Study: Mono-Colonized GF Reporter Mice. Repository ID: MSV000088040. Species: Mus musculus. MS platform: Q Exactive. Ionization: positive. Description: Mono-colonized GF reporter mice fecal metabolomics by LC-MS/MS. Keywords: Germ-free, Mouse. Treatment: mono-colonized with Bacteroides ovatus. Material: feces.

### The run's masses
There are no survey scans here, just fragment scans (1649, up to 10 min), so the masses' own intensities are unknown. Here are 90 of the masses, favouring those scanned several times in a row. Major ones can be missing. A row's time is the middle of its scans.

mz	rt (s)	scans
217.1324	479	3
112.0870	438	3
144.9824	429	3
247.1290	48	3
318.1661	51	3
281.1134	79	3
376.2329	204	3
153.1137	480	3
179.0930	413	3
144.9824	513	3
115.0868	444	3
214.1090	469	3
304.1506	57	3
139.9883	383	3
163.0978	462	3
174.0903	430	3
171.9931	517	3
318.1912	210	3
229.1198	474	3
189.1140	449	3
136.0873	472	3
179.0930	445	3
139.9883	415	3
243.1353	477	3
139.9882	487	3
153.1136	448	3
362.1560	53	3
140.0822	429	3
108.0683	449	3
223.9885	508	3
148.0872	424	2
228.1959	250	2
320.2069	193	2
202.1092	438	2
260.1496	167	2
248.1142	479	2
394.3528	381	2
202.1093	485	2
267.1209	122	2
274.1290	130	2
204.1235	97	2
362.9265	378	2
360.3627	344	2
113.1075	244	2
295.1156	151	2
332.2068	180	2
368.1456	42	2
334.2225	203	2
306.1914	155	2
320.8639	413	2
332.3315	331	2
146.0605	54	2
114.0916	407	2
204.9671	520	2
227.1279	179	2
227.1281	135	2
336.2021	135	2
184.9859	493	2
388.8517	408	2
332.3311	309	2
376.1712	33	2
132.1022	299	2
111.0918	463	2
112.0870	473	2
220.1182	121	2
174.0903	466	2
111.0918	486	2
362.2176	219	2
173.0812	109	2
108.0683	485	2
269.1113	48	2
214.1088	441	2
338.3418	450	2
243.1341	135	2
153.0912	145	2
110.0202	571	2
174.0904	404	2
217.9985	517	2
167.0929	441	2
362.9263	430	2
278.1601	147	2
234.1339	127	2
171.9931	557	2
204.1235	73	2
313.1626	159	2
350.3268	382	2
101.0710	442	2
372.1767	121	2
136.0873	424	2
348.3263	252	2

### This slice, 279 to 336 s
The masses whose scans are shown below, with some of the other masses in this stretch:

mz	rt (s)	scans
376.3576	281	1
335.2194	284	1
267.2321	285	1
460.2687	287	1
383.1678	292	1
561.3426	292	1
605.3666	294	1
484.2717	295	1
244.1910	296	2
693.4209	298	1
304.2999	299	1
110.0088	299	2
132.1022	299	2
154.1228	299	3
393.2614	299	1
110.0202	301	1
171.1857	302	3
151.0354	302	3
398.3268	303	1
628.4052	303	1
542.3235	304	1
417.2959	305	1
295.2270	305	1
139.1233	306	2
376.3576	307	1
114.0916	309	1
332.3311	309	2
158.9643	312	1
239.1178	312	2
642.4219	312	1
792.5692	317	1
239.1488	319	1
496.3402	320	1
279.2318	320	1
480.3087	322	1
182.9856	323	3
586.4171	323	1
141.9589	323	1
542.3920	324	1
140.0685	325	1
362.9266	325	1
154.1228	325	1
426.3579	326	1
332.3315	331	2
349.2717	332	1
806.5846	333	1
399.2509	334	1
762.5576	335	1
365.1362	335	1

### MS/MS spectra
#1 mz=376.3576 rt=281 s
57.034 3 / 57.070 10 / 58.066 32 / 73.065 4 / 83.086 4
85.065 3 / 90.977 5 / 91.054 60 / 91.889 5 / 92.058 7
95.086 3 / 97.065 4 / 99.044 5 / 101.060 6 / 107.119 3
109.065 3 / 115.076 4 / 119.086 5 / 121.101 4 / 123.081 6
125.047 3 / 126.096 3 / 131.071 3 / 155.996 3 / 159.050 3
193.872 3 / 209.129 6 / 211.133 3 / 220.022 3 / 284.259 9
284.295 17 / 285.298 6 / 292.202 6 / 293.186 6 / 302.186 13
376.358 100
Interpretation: Likely formula C25H45NO ([M+H]+, ion C25H46NO+). Confidence 0.74. Class: Benzene and substituted derivatives.
Fragment ions:
  376.358: C25H46NO+ precursor
  284.295: C18H38NO+ (loss of C7H8)
  123.081: C8H11O+
  121.101: C9H13+
  119.086: C9H11+
  109.065: C7H9O+
  97.065: C6H9O+
  95.086: C7H11+
  91.054: C7H7+
  85.065: C5H9O+
  83.086: C6H11+
  73.065: C4H9O+
  58.066: C3H8N+
  57.070: C4H9+
  57.034: C3H5O+

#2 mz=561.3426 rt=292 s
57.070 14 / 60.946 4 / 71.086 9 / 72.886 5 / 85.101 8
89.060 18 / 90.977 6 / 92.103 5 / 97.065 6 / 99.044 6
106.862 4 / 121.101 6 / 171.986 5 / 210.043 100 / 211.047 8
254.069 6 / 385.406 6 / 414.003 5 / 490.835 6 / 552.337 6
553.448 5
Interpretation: Small ions: 121.101 C9H13+, 97.065 C6H9O+, 89.060 C4H9O2+, 85.101 C6H13+, 71.086 C5H11+, 57.070 C4H9+. Commonly read as 89.060 (polyethylene glycol unit), though other structures fit.

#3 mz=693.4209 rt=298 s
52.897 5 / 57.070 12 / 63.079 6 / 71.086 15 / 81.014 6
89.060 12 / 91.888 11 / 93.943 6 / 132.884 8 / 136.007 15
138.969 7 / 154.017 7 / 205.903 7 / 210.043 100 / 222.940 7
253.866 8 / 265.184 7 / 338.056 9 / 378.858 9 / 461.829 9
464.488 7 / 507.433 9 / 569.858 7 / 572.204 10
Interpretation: Small ions: 89.060 C4H9O2+, 71.086 C5H11+, 57.070 C4H9+.

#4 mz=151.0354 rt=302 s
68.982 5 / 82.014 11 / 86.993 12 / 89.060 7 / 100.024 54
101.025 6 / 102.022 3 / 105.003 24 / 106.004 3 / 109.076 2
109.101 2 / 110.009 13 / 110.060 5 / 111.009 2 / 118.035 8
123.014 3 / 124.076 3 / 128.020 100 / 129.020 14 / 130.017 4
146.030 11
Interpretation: Reads as magnesium adduct ion (MgC5H7N2O2+). Confidence 0.79.

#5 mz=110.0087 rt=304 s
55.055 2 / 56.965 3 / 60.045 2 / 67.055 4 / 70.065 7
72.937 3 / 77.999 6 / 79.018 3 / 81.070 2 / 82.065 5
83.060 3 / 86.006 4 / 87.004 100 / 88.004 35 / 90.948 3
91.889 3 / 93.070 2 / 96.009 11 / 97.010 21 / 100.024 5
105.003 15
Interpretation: Reads as magnesium adduct ion (MgC3H4NO2+). Confidence 0.94.

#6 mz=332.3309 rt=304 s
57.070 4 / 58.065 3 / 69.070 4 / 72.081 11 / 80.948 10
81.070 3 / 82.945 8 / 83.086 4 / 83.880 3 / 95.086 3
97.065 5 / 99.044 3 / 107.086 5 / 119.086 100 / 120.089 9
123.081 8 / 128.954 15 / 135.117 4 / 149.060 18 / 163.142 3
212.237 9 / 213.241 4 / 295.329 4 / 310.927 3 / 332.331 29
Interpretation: Tentative composition C23H42N+. Confidence 0.61.
Fragment ions:
  332.331: C23H42N+ precursor
  212.237: C14H30N+
  119.086: C9H11+
  107.086: C8H11+
  83.086: C6H11+
  72.081: C4H10N+
  69.070: C5H9+
  57.070: C4H9+

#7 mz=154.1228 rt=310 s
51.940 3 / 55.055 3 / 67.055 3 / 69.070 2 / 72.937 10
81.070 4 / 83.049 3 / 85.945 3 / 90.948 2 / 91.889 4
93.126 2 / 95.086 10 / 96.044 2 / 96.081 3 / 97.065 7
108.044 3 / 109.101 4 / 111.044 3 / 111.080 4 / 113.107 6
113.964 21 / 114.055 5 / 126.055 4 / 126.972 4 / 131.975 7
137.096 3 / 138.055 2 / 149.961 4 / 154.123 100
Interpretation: Tentative composition C9H16NO+.

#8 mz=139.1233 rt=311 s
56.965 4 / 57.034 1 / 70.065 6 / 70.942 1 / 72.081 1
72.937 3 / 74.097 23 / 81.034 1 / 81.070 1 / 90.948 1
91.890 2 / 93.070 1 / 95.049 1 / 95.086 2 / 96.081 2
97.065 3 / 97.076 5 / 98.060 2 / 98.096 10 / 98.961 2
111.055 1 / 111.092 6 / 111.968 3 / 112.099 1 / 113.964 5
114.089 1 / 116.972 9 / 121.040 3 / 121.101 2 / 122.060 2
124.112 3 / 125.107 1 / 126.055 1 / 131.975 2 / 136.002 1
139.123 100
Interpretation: Tentative composition C8H15N2+. This spectrum alone may not be enough to confirm it. Confidence 0.73.
Fragment ions:
  139.123: C8H15N2+ precursor
  125.107: C7H13N2+ (loss of CH2)
  111.092: C6H11N2+ (loss of C2H4)
  98.096: C6H12N+ (loss of C2H3N)
  97.076: C5H9N2+ (loss of C3H6)
  96.081: C6H10N+ (loss of C2H5N)
  95.086: C7H11+ (loss of CH4N2)
  93.070: C7H9+ (loss of CH6N2)
  81.070: C6H9+ (loss of C2H6N2)
  74.097: C4H12N+ (loss of C4H3N)
  72.081: C4H10N+ (loss of C4H5N)
  70.065: C4H8N+ (loss of C4H7N)

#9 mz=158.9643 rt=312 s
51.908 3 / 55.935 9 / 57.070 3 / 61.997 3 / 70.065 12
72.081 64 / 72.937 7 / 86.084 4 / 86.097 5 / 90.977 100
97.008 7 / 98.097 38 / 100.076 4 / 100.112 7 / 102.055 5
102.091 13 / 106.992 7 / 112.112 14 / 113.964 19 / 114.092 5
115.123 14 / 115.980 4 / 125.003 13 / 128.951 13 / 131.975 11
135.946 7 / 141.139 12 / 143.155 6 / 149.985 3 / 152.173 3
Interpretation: Unknown.

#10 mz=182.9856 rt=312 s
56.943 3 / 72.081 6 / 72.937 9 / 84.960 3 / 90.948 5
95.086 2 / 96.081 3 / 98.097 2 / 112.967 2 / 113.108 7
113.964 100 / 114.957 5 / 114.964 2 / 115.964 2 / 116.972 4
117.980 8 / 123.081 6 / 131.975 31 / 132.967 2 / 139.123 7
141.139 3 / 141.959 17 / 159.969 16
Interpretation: Reads as inorganic or metal-containing ion. Confidence 0.80.

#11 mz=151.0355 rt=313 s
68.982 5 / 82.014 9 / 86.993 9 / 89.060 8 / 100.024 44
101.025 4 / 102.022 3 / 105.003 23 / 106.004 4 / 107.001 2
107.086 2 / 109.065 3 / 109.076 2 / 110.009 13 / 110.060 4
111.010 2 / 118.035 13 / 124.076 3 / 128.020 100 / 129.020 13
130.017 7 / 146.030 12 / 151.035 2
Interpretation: Reads as magnesium adduct ion (MgC5H7N2O2+). Confidence 0.79.

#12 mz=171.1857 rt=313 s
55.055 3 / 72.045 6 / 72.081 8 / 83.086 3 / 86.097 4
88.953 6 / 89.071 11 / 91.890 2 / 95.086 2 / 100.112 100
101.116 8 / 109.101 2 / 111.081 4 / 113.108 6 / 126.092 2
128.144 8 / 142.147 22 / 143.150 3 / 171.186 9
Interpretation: Likely formula C10H22N2 ([M+H]+, ion C10H23N2+). Confidence 0.88.
Possible structures for C10H22N2 [M+H]+ (probability):
  0.17 N,N,N',N'-tetraethylethene-1,2-diamine, CCN(C=CN(CC)CC)CC
  0.83 not listed
Fragment ions:
  171.186: C10H23N2+ precursor
  128.144: C8H18N+ (loss of C2H5N)
  113.108: C6H13N2+ (loss of C4H10)
  100.112: C6H14N+ (loss of C4H9N)
  86.097: C5H12N+ (loss of C5H11N)
  72.081: C4H10N+ (loss of C6H13N)

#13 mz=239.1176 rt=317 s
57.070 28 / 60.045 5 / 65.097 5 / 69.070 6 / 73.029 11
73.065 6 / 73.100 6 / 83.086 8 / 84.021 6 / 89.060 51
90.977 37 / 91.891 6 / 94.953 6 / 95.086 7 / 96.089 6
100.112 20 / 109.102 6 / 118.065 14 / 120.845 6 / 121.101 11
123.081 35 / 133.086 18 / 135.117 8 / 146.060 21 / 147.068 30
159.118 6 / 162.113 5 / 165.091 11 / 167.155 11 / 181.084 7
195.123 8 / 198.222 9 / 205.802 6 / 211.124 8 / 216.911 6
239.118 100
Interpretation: Tentative composition C15H15N2O+. This spectrum alone may not be enough to confirm it.

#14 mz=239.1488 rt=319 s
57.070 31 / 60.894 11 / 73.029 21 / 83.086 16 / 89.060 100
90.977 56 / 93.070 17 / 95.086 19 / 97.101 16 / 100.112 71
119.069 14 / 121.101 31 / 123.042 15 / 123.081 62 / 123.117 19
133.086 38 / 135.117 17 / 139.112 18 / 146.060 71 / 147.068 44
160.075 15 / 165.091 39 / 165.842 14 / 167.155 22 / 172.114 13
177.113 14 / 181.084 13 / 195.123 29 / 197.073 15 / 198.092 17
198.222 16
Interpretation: Tentatively pentaethylene glycol, OCCOCCOCCOCCOCCO (C10H22O6, [M+H]+).

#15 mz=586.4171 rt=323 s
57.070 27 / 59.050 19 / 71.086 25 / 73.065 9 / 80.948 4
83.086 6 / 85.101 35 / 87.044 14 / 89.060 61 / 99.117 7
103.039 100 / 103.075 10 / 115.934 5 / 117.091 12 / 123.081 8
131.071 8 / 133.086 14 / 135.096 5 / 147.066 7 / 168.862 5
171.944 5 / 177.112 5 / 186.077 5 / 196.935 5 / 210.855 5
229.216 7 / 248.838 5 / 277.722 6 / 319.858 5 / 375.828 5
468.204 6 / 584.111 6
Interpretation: [M+NH4]+ of C28H56O11; a weak lead is CCCCCCCCCCOCCOCCOCCOCCOCCOCCOCCOCCOCC(=O)O or something close to it. Confidence 0.68. Class: Carboxylic acids and derivatives.
Fragment ions:
  229.216: C14H29O2+
  186.077: C8H12NO4+
  177.112: C8H17O4+
  147.066: C6H11O4+
  133.086: C6H13O3+
  131.071: C6H11O3+
  123.081: C8H11O+
  117.091: C6H13O2+
  103.075: C5H11O2+
  103.039: C4H7O3+
  99.117: C7H15+
  89.060: C4H9O2+
  87.044: C4H7O2+
  85.101: C6H13+
  83.086: C6H11+
  73.065: C4H9O+
  71.086: C5H11+
  59.050: C3H7O+
  57.070: C4H9+

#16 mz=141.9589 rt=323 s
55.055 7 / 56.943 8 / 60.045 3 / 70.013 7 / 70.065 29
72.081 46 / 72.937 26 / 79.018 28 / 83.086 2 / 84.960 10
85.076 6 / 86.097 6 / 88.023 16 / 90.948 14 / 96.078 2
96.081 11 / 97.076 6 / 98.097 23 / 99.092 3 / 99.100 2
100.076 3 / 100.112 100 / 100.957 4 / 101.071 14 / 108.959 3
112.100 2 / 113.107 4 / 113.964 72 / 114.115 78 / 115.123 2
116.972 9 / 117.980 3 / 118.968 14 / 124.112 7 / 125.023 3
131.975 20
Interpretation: Losses from the precursor: CO to 113.964.

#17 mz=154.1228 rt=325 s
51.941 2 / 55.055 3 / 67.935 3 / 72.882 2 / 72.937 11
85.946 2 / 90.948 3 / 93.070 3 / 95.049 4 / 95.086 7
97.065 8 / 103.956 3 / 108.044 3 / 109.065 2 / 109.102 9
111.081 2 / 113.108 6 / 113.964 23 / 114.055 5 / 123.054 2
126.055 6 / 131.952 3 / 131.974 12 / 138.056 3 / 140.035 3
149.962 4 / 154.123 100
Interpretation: Tentative composition C9H16NO+. This scan alone may not settle the call.

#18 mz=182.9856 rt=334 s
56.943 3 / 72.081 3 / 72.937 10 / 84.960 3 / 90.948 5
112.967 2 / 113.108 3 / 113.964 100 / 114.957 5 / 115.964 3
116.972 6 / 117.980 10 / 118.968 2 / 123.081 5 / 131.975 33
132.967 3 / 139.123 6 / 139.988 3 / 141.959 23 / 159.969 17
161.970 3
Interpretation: Reads as inorganic or metal-containing ion. Confidence 0.80.

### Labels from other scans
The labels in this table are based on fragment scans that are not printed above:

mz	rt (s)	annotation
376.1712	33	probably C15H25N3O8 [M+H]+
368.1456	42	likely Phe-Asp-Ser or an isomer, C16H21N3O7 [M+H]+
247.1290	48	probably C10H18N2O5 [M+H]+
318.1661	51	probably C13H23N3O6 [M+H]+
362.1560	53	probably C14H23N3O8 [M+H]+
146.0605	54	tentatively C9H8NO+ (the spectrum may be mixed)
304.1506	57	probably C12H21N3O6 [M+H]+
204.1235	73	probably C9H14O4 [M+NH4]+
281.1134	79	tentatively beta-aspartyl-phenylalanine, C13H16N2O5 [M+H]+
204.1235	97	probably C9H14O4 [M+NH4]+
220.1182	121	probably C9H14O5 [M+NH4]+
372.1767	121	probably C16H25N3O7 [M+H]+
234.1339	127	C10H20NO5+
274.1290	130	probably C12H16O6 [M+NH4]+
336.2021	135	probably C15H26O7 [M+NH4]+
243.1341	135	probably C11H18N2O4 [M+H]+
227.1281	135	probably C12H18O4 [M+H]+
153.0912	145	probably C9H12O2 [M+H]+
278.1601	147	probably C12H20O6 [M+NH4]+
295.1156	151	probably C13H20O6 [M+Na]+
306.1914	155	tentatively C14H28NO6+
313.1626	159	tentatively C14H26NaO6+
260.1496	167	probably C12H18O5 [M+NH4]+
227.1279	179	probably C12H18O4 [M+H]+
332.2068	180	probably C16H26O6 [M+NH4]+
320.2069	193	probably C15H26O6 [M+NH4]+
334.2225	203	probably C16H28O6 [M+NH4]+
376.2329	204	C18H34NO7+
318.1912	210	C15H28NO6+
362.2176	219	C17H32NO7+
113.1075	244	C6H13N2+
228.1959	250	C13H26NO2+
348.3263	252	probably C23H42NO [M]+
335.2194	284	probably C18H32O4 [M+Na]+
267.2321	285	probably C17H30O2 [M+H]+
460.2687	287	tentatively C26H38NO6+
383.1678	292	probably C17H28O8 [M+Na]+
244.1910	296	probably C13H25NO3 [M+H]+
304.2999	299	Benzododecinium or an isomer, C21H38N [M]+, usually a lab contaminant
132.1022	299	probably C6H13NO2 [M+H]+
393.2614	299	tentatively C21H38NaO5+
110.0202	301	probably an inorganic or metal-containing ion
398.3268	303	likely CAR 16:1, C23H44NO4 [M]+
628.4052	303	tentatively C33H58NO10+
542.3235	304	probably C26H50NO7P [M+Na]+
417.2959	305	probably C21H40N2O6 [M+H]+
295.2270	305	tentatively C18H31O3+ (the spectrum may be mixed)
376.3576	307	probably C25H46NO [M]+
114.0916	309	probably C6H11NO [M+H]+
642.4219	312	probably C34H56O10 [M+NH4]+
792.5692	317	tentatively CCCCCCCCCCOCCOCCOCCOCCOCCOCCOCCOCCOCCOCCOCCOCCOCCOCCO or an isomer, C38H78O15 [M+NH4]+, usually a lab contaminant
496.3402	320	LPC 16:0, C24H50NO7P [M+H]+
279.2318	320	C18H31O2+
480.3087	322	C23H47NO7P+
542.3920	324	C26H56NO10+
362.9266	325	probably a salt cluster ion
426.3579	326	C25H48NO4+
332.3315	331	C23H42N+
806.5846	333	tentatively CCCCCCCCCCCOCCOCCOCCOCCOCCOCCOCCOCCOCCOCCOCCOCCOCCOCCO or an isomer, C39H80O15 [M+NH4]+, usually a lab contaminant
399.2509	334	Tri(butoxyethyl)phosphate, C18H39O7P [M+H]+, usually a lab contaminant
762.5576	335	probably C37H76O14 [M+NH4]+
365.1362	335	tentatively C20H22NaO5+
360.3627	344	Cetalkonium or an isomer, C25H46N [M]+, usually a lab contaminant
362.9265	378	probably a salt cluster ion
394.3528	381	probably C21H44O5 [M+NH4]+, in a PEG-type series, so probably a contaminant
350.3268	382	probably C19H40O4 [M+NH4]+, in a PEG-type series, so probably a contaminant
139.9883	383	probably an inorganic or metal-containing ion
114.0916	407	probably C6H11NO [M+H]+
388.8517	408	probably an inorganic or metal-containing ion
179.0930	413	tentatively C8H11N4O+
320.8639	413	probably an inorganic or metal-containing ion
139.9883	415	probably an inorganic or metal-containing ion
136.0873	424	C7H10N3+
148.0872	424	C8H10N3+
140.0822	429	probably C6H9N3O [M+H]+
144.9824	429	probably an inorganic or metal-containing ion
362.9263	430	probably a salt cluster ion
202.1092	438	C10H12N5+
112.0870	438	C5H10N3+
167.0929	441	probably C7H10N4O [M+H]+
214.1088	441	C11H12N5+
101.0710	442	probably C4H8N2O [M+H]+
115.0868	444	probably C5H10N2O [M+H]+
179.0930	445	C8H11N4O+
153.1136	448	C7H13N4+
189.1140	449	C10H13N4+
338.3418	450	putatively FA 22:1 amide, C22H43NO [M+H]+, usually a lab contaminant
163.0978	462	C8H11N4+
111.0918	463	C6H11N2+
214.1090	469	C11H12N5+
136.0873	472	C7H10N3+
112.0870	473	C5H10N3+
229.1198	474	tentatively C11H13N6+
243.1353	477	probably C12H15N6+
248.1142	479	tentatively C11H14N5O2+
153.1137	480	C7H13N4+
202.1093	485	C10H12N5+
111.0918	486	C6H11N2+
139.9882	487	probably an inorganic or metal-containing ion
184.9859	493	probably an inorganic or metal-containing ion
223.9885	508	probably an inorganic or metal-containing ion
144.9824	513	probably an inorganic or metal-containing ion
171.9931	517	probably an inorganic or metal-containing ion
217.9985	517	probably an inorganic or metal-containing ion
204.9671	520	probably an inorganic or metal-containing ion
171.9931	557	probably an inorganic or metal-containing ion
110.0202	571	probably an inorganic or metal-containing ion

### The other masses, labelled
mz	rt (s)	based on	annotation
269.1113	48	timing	probably [M+Na]+ of the molecule that gives 247.1290 (C10H18N2O5)
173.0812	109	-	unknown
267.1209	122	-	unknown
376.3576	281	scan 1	probably C25H45NO [M+H]+
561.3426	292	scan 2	unknown
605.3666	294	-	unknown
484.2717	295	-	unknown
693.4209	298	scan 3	unknown
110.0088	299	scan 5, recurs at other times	probably a magnesium adduct ion (perhaps background, or a peak's tail)
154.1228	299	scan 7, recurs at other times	tentatively C9H16NO+ (perhaps background, or a peak's tail)
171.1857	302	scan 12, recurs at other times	probably C10H22N2 [M+H]+ (perhaps background, or a peak's tail)
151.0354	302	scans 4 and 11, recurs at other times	probably a magnesium adduct ion (perhaps background, or a peak's tail)
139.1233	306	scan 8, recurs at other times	tentatively C8H15N2+ (perhaps background, or a peak's tail)
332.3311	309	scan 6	tentatively C23H42N+
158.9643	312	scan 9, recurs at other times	unknown (perhaps background, or a peak's tail)
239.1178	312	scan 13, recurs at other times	tentatively C15H15N2O+ (perhaps background, or a peak's tail)
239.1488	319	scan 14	tentatively pentaethylene glycol, C10H22O6 [M+H]+, usually a lab contaminant
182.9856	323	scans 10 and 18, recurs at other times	probably an inorganic or metal-containing ion (perhaps background, or a peak's tail)
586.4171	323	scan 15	tentatively CCCCCCCCCCOCCOCCOCCOCCOCCOCCOCCOCCOCC(=O)O or an isomer, C28H56O11 [M+NH4]+, usually a lab contaminant
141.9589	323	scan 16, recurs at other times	unknown (perhaps background, or a peak's tail)
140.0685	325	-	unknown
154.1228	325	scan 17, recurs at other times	tentatively C9H16NO+ (perhaps background, or a peak's tail)
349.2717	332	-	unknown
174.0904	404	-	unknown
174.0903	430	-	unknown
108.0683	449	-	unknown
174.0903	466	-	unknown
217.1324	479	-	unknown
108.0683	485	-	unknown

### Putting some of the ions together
- At 48 s, 2 masses probably come from one molecule, C10H18N2O5: 247.1290 [M+H]+ and 269.1113 [M+Na]+.